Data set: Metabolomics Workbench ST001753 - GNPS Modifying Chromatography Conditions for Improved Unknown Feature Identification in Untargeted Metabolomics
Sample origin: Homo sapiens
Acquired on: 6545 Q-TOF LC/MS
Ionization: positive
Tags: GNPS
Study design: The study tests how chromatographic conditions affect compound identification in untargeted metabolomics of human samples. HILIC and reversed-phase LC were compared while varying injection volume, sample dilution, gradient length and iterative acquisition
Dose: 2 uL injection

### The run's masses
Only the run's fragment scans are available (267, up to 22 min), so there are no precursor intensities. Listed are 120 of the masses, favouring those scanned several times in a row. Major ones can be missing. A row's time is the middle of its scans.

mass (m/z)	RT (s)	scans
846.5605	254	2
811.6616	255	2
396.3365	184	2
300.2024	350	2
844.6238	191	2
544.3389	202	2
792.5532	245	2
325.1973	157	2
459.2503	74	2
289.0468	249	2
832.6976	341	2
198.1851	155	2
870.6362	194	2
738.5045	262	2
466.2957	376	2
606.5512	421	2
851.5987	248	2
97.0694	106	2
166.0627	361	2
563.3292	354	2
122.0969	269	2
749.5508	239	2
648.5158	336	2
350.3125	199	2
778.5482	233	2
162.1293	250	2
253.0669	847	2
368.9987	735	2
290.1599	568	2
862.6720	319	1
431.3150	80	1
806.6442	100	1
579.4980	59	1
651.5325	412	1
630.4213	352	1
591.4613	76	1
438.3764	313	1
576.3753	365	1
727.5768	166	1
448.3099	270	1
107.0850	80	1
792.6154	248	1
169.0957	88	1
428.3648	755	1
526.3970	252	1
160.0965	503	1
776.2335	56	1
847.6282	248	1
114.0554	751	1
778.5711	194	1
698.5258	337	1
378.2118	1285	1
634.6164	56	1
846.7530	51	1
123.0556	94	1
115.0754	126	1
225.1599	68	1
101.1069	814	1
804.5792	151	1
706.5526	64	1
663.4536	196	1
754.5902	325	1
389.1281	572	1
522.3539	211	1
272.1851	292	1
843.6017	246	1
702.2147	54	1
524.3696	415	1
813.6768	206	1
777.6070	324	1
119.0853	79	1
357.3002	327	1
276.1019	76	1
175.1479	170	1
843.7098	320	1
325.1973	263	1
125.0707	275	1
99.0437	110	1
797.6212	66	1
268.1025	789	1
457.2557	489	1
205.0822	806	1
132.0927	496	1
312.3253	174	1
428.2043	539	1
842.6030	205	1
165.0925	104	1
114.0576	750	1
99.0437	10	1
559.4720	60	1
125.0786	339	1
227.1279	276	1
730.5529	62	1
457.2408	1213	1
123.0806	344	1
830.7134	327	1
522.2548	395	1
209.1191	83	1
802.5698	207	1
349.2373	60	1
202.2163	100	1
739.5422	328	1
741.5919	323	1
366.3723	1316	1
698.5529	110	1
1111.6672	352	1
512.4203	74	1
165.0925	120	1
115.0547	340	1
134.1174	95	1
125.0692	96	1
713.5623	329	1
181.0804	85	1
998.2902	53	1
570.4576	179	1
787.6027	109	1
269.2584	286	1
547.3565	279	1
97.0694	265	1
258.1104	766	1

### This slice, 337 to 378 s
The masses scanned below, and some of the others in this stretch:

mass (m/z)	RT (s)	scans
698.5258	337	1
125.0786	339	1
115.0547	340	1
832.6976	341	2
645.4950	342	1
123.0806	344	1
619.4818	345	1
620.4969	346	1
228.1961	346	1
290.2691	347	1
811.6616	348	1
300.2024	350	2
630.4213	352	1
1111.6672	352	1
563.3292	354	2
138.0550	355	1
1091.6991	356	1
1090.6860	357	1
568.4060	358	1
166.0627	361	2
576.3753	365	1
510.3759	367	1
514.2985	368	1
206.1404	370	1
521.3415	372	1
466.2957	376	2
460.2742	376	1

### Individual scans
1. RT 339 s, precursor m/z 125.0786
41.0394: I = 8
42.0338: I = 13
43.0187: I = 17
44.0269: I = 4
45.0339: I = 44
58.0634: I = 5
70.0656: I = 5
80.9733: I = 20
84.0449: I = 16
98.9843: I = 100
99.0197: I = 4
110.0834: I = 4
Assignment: By mass alone: 42.0338 C2H4N+.

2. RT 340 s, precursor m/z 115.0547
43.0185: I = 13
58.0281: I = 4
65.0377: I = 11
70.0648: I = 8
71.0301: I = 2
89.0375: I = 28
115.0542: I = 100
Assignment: No confident match or formula.

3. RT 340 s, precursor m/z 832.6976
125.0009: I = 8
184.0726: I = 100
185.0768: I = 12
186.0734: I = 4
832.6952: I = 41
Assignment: Ion formula probably C47H96N2O7P+. What was isolated is the M+1 isotope of that ion. Confidence 0.51.

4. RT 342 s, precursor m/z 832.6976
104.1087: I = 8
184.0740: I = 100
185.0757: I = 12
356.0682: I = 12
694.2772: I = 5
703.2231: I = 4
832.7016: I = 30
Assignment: Tentatively the lipid SM 42:1;O3 (C47H95N2O7P, [M+H]+). What was isolated is the M+1 isotope of that ion. Confidence 0.52.

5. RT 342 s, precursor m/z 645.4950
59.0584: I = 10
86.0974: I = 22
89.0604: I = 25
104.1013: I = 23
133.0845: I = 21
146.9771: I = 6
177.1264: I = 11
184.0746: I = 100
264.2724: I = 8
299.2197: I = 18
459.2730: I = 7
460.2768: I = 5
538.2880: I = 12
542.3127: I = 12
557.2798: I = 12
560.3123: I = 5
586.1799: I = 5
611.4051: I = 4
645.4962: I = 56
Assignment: Probably SM 30:2;O2, C35H69N2O6P, as [M+H]+. Confidence 0.76.

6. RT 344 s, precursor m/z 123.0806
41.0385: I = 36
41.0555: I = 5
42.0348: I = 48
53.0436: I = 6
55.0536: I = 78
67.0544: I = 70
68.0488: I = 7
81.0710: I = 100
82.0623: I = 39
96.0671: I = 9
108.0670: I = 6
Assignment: Neutral losses: C2H2O to 81.0710. C8H11O+; most likely C8H10O as [M+H]+. No structure assigned. Confidence 0.80.
Ranked candidates for C8H10O [M+H]+:
1-methyl-3-oxatricyclo[3.2.1.02,4]oct-2(4)-ene, CC12CCC(C1)C1=C2O1, p=24%
3-methylbicyclo[3.2.0]hept-3-en-6-one, CC1=CC2C(=O)CC2C1, p=7%
tetracyclo[5.1.0.01,3.04,6]octan-5-ol, OC1C2C1C1CC13CC23, p=6%
not listed, p=63%

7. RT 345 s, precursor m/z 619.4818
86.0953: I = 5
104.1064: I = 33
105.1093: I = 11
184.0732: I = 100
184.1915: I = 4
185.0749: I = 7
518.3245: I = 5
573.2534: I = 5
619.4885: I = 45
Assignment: Lipid: SM 28:1;O2 (C33H67N2O6P, [M+H]+).

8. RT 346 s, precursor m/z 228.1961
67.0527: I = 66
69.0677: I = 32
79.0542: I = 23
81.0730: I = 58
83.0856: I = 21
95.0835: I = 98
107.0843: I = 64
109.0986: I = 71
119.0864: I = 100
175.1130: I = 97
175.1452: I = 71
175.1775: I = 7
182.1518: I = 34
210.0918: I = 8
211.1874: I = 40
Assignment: Composition C13H26NO2+; not identified further. Much of the strong signal is not assigned to this ion.

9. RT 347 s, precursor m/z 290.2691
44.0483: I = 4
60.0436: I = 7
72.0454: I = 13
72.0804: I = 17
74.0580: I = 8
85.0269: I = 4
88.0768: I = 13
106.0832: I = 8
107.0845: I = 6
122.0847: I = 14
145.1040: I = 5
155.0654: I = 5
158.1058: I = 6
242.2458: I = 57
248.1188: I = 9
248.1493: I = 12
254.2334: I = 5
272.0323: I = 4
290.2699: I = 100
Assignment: C16H36NO3+; most likely C16H35NO3 as [M+H]+. No structure assigned. Confidence 0.76.
Ranked candidates for C16H32O3 [M+NH4]+:
16-hydroxypalmitic acid, O=C(O)CCCCCCCCCCCCCCCO, p=19%
not listed, p=81%

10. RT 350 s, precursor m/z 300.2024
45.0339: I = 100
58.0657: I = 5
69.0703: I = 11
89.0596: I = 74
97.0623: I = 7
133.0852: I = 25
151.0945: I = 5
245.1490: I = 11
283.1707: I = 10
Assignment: [M+NH4]+ of C12H26O7; probably Hexaethylene glycol, OCCOCCOCCOCCOCCOCCO or a near isomer. Confidence 0.83.
Ranked candidates for C12H26O7 [M+NH4]+:
Hexaethylene glycol, OCCOCCOCCOCCOCCOCCO, p=45%
not listed, p=55%

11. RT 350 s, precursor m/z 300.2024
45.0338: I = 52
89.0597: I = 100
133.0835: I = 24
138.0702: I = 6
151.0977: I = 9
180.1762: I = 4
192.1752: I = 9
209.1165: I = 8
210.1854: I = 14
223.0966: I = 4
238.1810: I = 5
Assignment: [M+NH4]+ of C12H26O7; probably Hexaethylene glycol, OCCOCCOCCOCCOCCOCCO or a near isomer. Confidence 0.82.
Ranked candidates for C12H26O7 [M+NH4]+:
Hexaethylene glycol, OCCOCCOCCOCCOCCOCCO, p=44%
not listed, p=56%

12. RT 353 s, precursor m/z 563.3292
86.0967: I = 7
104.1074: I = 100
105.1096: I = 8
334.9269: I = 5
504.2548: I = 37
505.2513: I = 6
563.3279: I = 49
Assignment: Neutral losses: C3H9N to 504.2548. By mass alone: 104.1074 C5H14NO+, 86.0967 C5H12N+. Tentative formulas, best first: C28H48N2NaO8+, score 0.10.

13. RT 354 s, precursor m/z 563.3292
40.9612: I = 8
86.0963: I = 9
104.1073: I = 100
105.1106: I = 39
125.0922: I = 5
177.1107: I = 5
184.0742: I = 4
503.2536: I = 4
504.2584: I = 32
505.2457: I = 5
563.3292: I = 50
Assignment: By mass alone: 104.1073 C5H14NO+, 86.0963 C5H12N+.

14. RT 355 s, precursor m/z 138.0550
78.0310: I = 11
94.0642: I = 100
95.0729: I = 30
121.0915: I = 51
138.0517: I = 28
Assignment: Composition C7H8NO2+; not identified further. Confidence 1.00.

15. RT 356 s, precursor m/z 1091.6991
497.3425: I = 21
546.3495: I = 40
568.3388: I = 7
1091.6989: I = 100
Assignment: Ion formula probably C56H105N2O14P2+. This ion alone may not settle the call.

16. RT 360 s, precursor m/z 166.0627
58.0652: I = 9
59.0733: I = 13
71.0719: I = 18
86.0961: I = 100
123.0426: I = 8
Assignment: Neutral losses: HPO3 to 86.0961. Ion formula probably C5H13NO3P+. This ion alone may not settle the call. Confidence 0.87.

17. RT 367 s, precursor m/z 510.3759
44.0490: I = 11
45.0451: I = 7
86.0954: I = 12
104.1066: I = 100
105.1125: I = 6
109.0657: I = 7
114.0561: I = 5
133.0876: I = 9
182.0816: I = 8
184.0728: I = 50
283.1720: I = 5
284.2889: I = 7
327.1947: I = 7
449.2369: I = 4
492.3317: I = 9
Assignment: By mass alone: 109.0657 C7H9O+, 104.1066 C5H14NO+, 86.0954 C5H12N+, 44.0490 C2H6N+.

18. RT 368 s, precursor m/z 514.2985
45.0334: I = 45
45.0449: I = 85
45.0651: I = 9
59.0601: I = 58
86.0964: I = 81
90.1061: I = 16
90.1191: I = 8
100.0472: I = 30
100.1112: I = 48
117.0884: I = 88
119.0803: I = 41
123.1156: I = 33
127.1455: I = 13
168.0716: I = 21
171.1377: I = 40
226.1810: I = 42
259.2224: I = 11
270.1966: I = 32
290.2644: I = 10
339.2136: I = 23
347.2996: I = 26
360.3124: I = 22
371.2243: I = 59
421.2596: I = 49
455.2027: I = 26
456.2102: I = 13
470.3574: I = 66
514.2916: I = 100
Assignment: By mass alone: 119.0803 C4H11N2O2+, 100.1112 C6H14N+, 86.0964 C5H12N+, 59.0601 C2H7N2+, 45.0334 C2H5O+.

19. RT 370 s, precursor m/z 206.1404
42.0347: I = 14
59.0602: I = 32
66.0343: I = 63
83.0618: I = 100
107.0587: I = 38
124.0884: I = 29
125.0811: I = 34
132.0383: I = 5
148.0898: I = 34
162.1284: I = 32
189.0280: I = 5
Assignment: Ion formula probably C10H16N5+. The call may need more than this one scan.

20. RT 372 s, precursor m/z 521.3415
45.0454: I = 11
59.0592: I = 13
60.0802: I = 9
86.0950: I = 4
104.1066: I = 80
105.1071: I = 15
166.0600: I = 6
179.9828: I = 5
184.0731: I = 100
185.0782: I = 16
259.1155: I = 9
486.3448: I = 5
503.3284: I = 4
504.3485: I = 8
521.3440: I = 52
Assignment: By mass alone: 104.1066 C5H14NO+, 60.0802 C3H10N+, 59.0592 C2H7N2+.

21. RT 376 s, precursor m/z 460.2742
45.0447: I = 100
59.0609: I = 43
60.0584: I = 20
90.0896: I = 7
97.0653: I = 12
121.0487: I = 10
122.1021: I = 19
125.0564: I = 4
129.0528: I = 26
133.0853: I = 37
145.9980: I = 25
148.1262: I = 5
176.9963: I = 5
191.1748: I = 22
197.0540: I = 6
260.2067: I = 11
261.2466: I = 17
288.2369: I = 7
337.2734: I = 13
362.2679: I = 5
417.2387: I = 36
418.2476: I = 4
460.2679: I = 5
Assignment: By mass alone: 97.0653 C6H9O+, 59.0609 C2H7N2+.

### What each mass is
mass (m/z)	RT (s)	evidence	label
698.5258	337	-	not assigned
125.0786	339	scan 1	not assigned
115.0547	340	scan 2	not assigned
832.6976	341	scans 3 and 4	perhaps an isotope peak of C47H96N2O7P+
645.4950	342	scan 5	likely SM 30:2;O2, C35H69N2O6P [M+H]+
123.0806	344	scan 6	probably C8H10O [M+H]+
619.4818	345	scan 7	SM 28:1;O2, C33H67N2O6P [M+H]+
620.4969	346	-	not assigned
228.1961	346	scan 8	probably C13H26NO2+ (the spectrum may be mixed)
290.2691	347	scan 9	probably C16H35NO3 [M+H]+
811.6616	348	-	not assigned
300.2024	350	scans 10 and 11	likely Hexaethylene glycol or an isomer, C12H26O7 [M+NH4]+, usually a lab contaminant
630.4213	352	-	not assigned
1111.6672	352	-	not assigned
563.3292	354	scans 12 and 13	not assigned
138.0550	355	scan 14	C7H8NO2+
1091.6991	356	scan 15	tentatively C56H105N2O14P2+
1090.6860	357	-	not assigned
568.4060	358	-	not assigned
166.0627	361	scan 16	tentatively C5H13NO3P+
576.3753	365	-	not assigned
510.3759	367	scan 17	not assigned
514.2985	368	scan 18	not assigned
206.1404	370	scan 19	tentatively C10H16N5+
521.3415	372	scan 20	not assigned
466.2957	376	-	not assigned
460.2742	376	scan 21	not assigned